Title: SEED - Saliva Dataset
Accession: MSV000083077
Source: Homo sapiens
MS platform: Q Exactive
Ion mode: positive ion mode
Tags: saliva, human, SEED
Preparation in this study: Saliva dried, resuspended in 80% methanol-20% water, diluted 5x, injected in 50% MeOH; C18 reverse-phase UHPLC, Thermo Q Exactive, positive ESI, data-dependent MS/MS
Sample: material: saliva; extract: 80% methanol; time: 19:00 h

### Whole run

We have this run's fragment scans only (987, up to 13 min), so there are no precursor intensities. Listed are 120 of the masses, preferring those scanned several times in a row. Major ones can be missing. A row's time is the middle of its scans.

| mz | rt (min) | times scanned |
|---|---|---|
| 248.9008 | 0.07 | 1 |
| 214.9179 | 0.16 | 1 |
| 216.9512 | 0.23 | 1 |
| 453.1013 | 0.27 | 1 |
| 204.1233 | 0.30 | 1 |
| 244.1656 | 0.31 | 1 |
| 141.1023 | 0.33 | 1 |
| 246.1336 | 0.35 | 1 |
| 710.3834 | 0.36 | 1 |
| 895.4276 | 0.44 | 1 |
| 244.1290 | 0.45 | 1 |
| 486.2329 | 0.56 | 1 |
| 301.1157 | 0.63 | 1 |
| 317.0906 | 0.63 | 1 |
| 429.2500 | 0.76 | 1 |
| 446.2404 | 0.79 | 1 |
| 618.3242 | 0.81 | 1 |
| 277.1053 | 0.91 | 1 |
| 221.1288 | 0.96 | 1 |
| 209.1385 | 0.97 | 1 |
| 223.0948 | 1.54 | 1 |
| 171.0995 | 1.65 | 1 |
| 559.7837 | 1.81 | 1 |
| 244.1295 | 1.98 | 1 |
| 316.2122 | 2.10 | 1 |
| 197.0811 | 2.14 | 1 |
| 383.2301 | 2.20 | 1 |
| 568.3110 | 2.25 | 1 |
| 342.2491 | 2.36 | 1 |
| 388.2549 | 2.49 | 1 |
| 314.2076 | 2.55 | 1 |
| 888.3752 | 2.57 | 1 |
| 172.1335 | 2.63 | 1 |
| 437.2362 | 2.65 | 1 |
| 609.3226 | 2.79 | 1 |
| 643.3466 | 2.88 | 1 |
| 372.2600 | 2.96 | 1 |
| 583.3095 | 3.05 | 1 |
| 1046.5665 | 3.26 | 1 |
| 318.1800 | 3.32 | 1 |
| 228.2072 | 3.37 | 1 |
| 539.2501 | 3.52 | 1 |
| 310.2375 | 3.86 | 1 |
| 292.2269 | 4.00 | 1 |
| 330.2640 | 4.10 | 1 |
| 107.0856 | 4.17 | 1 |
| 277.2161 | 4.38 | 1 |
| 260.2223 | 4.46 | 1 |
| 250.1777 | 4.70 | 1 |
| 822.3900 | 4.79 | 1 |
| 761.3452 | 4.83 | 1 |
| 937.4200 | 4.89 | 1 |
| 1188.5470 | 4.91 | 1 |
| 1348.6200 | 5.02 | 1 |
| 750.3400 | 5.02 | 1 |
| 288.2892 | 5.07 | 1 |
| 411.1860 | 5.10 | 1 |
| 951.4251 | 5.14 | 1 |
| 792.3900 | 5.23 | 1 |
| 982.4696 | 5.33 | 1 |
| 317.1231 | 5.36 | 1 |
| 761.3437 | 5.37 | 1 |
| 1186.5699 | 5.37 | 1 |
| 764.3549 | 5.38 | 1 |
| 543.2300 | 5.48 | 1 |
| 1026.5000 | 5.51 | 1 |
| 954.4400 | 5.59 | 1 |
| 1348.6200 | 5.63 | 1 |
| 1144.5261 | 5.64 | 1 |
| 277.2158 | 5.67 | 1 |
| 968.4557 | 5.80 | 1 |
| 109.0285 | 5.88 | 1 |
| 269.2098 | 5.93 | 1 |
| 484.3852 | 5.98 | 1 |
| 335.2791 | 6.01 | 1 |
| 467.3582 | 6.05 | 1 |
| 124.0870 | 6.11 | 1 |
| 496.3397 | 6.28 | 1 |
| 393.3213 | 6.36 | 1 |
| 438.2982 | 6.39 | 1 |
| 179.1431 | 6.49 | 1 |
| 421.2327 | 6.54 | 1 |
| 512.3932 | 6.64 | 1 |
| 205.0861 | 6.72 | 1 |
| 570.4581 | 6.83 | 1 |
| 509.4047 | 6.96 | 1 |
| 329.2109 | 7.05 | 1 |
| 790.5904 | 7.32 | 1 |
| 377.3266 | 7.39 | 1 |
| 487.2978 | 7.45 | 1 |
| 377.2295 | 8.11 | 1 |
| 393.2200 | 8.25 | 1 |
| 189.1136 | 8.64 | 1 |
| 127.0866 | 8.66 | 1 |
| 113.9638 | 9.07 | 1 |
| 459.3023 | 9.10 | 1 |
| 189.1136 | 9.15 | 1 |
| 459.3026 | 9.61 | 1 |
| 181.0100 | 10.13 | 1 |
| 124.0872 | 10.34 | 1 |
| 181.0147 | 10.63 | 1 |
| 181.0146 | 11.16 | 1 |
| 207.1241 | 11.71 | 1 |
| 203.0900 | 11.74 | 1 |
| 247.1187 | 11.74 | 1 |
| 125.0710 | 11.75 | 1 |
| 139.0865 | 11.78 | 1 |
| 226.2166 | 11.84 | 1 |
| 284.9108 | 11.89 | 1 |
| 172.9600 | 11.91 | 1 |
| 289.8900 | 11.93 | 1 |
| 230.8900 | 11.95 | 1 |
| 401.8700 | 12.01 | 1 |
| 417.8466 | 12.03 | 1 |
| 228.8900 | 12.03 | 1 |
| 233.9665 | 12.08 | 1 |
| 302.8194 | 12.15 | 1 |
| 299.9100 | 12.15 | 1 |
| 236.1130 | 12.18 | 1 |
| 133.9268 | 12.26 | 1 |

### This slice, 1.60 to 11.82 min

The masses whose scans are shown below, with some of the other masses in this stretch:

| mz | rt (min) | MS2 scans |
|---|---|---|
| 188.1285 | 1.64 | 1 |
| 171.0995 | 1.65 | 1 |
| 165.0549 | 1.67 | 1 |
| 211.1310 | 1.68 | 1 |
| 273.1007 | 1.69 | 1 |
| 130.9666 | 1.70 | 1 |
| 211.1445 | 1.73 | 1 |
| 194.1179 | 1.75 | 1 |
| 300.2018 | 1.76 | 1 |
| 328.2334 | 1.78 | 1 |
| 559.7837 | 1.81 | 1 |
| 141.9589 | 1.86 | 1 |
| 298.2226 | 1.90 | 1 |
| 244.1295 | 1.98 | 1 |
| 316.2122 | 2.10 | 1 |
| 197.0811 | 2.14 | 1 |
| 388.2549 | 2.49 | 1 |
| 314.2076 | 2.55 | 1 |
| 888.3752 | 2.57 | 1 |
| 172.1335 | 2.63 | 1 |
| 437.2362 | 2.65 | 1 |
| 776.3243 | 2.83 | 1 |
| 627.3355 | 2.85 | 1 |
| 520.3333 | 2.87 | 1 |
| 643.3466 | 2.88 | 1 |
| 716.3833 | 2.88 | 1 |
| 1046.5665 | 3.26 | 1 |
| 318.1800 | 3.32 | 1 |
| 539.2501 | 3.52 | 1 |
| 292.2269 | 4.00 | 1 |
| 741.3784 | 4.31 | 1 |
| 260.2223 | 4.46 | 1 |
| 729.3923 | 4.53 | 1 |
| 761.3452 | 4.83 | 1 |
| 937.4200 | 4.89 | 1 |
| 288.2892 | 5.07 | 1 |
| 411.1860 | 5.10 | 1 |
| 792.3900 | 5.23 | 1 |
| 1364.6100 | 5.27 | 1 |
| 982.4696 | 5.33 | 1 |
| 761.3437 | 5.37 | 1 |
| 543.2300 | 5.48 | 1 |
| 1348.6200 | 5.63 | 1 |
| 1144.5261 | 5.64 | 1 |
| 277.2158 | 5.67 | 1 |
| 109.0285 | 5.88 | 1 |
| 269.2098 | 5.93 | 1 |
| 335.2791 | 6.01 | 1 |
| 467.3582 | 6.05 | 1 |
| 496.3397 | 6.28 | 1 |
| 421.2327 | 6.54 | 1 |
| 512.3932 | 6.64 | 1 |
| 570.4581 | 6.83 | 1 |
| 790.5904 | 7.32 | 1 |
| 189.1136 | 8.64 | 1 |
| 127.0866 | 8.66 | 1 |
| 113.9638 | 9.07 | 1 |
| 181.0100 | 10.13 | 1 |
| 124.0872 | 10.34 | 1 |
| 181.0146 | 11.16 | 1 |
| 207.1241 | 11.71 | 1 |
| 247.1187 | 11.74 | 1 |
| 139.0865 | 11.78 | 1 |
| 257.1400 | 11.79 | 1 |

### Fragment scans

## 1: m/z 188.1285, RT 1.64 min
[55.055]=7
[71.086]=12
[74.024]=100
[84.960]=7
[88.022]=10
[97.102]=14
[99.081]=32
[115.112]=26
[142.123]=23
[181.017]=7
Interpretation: [M+H]+ of C9H17NO3; best candidate, uncertain: 2-amino-4-oxononanoic acid, CCCCCC(=O)CC(N)C(=O)O. Likely class: Carboxylic acids and derivatives.
Chance of each structure for C9H17NO3 [M+H]+: 0.68 2-amino-4-oxononanoic acid, CCCCCC(=O)CC(N)C(=O)O; 0.32 other
Peak assignments: 142.123 C8H16NO+ (CH2O2 lost); 115.112 C7H15O+ (C2H3NO2 lost); 99.081 C6H11O+ (C3H7NO2 lost); 97.102 C7H13+ (C2H5NO3 lost); 74.024 C2H4NO2+; 71.086 C5H11+; 55.055 C4H7+

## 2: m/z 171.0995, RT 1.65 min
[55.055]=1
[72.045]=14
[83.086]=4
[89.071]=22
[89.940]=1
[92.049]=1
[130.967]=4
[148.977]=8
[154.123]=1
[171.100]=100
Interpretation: Ion formula probably C7H16NaO3+. This ion alone may not settle the call.

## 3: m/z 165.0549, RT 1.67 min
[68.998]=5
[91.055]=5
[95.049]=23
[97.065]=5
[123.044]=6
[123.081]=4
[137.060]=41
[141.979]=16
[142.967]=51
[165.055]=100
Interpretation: Ion formula probably C9H9O3+.
Peak assignments: 165.055 precursor; 137.060 C8H9O2+ (CO lost); 123.044 C7H7O2+ (C2H2O lost); 95.049 C6H7O+ (C3H2O2 lost); 91.055 C7H7+ (C2H2O3 lost); 68.998 C3HO2+ (C6H8O lost)

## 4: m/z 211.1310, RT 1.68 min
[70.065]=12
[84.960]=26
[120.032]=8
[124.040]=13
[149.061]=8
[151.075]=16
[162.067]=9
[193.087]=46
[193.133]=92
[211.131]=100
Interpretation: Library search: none. No confident formula.

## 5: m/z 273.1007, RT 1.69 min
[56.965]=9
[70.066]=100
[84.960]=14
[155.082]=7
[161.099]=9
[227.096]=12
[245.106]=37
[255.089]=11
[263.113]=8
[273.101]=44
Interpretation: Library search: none. Formula candidates: C11H18N2O4P+, score 0.12. Mass differences fit H2O to 255.089, CO to 245.106, CH2O2 to 227.096. By mass alone: 70.066 C4H8N+. Often a marker: 70.066 (proline immonium); isomers are possible.

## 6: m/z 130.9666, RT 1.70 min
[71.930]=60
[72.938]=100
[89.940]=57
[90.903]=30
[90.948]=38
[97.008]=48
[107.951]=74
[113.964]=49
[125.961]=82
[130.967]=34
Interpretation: Likely iron adduct ion: FeC2H5NO2+.

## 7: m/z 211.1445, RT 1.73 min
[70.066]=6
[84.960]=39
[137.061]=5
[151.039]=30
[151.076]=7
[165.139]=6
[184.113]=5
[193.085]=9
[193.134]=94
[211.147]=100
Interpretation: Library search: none. No confident formula. Mass differences fit H2O to 193.134. By mass alone: 165.139 C10H17N2+, 151.076 C9H11O2+, 70.066 C4H8N+.

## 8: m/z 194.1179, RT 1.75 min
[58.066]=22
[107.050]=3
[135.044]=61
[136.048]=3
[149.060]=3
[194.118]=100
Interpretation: [M]+ of C11H16NO2; best candidate, uncertain: (4-carboxyphenyl)methyl-trimethylazanium, C[N+](C)(C)Cc1ccc(C(=O)O)cc1.
Chance of each structure for C11H16NO2 [M]+: 0.57 (4-carboxyphenyl)methyl-trimethylazanium, C[N+](C)(C)Cc1ccc(C(=O)O)cc1; 0.06 (3-carboxyphenyl)methyl-trimethylazanium, C[N+](C)(C)Cc1cccc(C(=O)O)c1; 0.37 other
Peak assignments: 194.118 precursor; 149.060 C9H9O2+ (C2H7N lost); 135.044 C8H7O2+ (C3H9N lost); 107.050 C7H7O+ (C4H9NO lost); 58.066 C3H8N+

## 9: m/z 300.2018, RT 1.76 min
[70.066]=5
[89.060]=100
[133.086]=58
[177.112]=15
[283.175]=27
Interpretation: [M+NH4]+ of C12H26O7; best candidate, uncertain: Hexaethylene glycol, OCCOCCOCCOCCOCCOCCO.
Chance of each structure for C12H26O7 [M+NH4]+: 0.61 Hexaethylene glycol, OCCOCCOCCOCCOCCOCCO; 0.39 other
Peak assignments: 283.175 C12H27O7+ (NH3 lost); 133.086 C6H13O3+; 89.060 C4H9O2+

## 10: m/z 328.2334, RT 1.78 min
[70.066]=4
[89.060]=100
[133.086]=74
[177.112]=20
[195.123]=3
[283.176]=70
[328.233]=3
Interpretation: [M+NH4]+ of C14H30O7; best candidate, uncertain: CCOCCOCCOCCOCCOCCOCCO.
Chance of each structure for C14H30O7 [M+NH4]+: 0.63 CCOCCOCCOCCOCCOCCOCCO; 0.37 other
Peak assignments: 328.233 precursor; 283.176 C12H27O7+ (C2H7N lost); 177.112 C8H17O4+; 133.086 C6H13O3+; 89.060 C4H9O2+

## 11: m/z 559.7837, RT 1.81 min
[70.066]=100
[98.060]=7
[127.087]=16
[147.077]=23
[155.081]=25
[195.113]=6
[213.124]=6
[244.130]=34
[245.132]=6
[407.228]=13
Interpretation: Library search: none. No confident formula. By mass alone: 147.077 C5H11N2O3+, 127.087 C6H11N2O+, 98.060 C5H8NO+, 70.066 C4H8N+. Often a marker: 70.066 (proline immonium); isomers are possible.

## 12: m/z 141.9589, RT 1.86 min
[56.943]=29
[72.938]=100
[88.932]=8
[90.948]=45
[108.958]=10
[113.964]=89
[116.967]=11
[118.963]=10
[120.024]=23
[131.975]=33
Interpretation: Reads as inorganic or metal-containing ion.

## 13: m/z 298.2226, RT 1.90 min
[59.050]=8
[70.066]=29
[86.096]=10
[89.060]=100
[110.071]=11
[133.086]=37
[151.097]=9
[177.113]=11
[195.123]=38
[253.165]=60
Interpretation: Ion formula probably C13H32NO6+.
Peak assignments: 253.165 C11H25O6+ (C2H7N lost); 195.123 C8H19O5+; 151.097 C6H15O4+; 133.086 C6H13O3+; 89.060 C4H9O2+; 59.050 C3H7O+

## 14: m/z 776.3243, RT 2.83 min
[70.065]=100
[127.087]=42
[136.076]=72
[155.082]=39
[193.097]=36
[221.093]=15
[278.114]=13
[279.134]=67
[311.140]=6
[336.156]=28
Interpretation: Likely formula C38H45N7O11 ([M+H]+, ion C38H46N7O11+). Likely class: Polypeptides.
Chance of each structure for C38H45N7O11 [M+H]+: 0.18 NCC(=O)NC(Cc1ccc(O)cc1)C(=O)NCC(=O)NC(Cc1ccc(O)cc1)C(=O)NCC(=O)N1CCCC1C(=O)NC(Cc1ccc(O)cc1)C(=O)O (in silico); 0.82 other
Peak assignments: 336.156 C16H22N3O5+; 311.140 C18H19N2O3+; 279.134 C14H19N2O4+; 278.114 C13H16N3O4+; 221.093 C11H13N2O3+; 193.097 C10H13N2O2+; 155.082 C7H11N2O2+; 136.076 C8H10NO+; 127.087 C6H11N2O+; 70.065 C4H8N+

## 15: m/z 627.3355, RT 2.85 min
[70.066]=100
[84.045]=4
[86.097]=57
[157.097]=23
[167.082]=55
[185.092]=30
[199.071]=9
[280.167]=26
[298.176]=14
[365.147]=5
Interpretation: Ion formula C28H47N6O10+; adduct and structure open. Likely class: Carboxylic acids and derivatives.
Peak assignments: 365.147 C16H21N4O6+; 298.176 C14H24N3O4+; 280.167 C14H22N3O3+; 199.071 C8H11N2O4+; 185.092 C8H13N2O3+; 167.082 C8H11N2O2+; 157.097 C7H13N2O2+; 86.097 C5H12N+; 84.045 C4H6NO+; 70.066 C4H8N+

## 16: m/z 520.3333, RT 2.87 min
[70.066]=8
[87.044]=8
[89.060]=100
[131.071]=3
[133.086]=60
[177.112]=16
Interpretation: Ion formula C22H50NO12+; adduct and structure open.
Peak assignments: 177.112 C8H17O4+; 133.086 C6H13O3+; 89.060 C4H9O2+; 87.044 C4H7O2+

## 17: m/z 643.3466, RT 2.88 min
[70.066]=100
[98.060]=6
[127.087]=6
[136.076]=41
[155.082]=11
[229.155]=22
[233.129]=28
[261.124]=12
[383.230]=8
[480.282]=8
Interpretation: Likely formula C32H46N6O8 ([M+H]+, ion C32H47N6O8+). Likely class: Polypeptides.
Chance of each structure for C32H46N6O8 [M+H]+: 0.09 CCC(C)C(NC(=O)C1CCCN1C(=O)CNC(=O)C1CCCN1C(=O)C1CCCN1C(=O)C(N)Cc1ccc(O)cc1)C(=O)O (in silico); 0.07 CC(C)CC(NC(=O)C1CCCN1C(=O)CNC(=O)C1CCCN1C(=O)C1CCCN1C(=O)C(N)Cc1ccc(O)cc1)C(=O)O (in silico); 0.84 other
Peak assignments: 480.282 C23H38N5O6+; 383.230 C18H31N4O5+; 261.124 C14H17N2O3+; 233.129 C13H17N2O2+; 229.155 C11H21N2O3+; 155.082 C7H11N2O2+; 136.076 C8H10NO+; 127.087 C6H11N2O+; 98.060 C5H8NO+; 70.066 C4H8N+

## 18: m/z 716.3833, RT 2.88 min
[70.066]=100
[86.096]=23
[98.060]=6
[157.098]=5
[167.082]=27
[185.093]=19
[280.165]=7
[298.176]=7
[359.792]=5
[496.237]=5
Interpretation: Likely formula C31H53N7O12 ([M+H]+, ion C31H54N7O12+).
Peak assignments: 496.237 C17H34N7O10+; 298.176 C14H24N3O4+; 280.165 C14H22N3O3+; 185.093 C8H13N2O3+; 167.082 C8H11N2O2+; 157.098 C7H13N2O2+; 98.060 C5H8NO+; 86.096 C5H12N+; 70.066 C4H8N+

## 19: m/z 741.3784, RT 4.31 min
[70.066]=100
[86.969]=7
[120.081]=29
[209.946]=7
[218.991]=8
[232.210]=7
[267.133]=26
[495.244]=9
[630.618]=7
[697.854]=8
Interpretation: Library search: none. No confident formula. By mass alone: 120.081 C8H10N+, 70.066 C4H8N+. Often a marker: 120.081 (phenylalanine immonium), 70.066 (proline immonium); isomers are possible.

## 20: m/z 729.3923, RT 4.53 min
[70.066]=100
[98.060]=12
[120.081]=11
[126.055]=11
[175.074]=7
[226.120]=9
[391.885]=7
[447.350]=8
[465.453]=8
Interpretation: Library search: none. No confident formula. By mass alone: 126.055 C6H8NO2+, 120.081 C8H10N+, 98.060 C5H8NO+, 70.066 C4H8N+. Often a marker: 70.066 (proline immonium); isomers are possible.

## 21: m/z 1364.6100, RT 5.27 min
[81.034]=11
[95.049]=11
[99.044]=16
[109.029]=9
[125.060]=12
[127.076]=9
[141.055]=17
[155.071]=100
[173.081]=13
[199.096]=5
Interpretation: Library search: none. No confident formula. By mass alone: 155.071 C8H11O3+, 141.055 C7H9O3+, 127.076 C7H11O2+, 125.060 C7H9O2+, 109.029 C6H5O2+, 99.044 C5H7O2+, 95.049 C6H7O+, 81.034 C5H5O+.

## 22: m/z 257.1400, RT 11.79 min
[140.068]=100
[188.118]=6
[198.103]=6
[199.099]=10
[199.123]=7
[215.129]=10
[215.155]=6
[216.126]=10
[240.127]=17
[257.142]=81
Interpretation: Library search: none. No confident formula.

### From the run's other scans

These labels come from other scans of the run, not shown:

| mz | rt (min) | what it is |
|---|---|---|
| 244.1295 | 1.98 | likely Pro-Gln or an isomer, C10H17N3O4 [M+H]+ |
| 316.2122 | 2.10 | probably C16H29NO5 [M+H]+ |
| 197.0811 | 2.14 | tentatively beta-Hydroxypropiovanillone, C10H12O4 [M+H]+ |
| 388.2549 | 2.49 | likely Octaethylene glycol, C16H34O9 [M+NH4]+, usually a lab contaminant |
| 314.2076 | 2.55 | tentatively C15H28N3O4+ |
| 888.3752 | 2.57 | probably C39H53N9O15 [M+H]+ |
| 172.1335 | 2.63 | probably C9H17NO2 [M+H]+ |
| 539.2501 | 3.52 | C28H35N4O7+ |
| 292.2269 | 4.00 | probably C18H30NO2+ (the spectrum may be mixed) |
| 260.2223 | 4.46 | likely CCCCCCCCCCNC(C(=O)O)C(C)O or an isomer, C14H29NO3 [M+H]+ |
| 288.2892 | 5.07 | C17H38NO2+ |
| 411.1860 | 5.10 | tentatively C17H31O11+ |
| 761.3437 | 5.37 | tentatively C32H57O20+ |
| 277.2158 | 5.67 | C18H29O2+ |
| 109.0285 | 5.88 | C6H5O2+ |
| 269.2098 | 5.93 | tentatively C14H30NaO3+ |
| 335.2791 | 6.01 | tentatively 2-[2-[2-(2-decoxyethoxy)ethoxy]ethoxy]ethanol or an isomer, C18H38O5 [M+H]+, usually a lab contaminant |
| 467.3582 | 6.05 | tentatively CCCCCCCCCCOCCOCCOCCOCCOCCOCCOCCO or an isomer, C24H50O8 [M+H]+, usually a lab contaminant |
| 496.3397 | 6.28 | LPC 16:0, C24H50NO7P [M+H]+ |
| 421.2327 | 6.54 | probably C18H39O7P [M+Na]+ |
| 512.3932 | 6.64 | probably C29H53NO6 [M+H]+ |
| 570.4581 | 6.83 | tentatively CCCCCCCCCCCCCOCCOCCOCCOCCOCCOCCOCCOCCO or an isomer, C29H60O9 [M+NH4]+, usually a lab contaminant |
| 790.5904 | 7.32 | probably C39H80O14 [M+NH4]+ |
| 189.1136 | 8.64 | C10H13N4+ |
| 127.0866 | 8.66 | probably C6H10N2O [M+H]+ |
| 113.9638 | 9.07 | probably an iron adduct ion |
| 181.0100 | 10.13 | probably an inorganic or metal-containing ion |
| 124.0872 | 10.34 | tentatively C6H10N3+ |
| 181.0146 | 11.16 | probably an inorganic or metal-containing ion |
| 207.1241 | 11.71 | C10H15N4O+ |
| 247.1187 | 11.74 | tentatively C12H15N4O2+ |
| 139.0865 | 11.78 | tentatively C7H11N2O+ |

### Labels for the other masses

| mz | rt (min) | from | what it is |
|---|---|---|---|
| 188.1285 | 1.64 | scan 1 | tentatively 2-amino-4-oxononanoic acid, C9H17NO3 [M+H]+ |
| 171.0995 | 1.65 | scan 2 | tentatively C7H16NaO3+ |
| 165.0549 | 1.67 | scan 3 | tentatively C9H9O3+ |
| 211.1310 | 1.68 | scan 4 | unlabelled |
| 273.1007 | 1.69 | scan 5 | unlabelled |
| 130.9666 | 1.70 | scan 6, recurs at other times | probably an iron adduct ion (perhaps background, or a peak's tail) |
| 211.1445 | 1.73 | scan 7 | unlabelled |
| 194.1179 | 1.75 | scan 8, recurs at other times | tentatively (4-carboxyphenyl)methyl-trimethylazanium, C11H16NO2 [M]+, usually a lab contaminant (perhaps background, or a peak's tail) |
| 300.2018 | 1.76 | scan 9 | tentatively Hexaethylene glycol, C12H26O7 [M+NH4]+, usually a lab contaminant |
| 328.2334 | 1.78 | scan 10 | tentatively CCOCCOCCOCCOCCOCCOCCO, C14H30O7 [M+NH4]+, usually a lab contaminant |
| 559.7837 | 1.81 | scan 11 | unlabelled |
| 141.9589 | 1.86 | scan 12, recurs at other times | probably an inorganic or metal-containing ion (perhaps background, or a peak's tail) |
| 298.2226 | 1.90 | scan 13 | tentatively C13H32NO6+ |
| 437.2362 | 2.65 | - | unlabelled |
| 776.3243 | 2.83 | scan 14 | probably C38H45N7O11 [M+H]+ |
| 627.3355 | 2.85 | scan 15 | C28H47N6O10+ |
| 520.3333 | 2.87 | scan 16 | C22H50NO12+ |
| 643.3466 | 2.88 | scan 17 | probably C32H46N6O8 [M+H]+ |
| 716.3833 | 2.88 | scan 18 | probably C31H53N7O12 [M+H]+ |
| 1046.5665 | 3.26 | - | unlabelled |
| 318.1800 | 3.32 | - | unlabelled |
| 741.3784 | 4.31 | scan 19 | unlabelled |
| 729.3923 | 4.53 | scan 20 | unlabelled |
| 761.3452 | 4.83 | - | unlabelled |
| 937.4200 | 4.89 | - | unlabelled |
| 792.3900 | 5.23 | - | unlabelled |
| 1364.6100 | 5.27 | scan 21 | unlabelled |
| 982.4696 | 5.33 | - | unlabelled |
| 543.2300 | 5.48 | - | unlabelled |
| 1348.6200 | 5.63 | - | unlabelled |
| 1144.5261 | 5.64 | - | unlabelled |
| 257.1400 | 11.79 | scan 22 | unlabelled |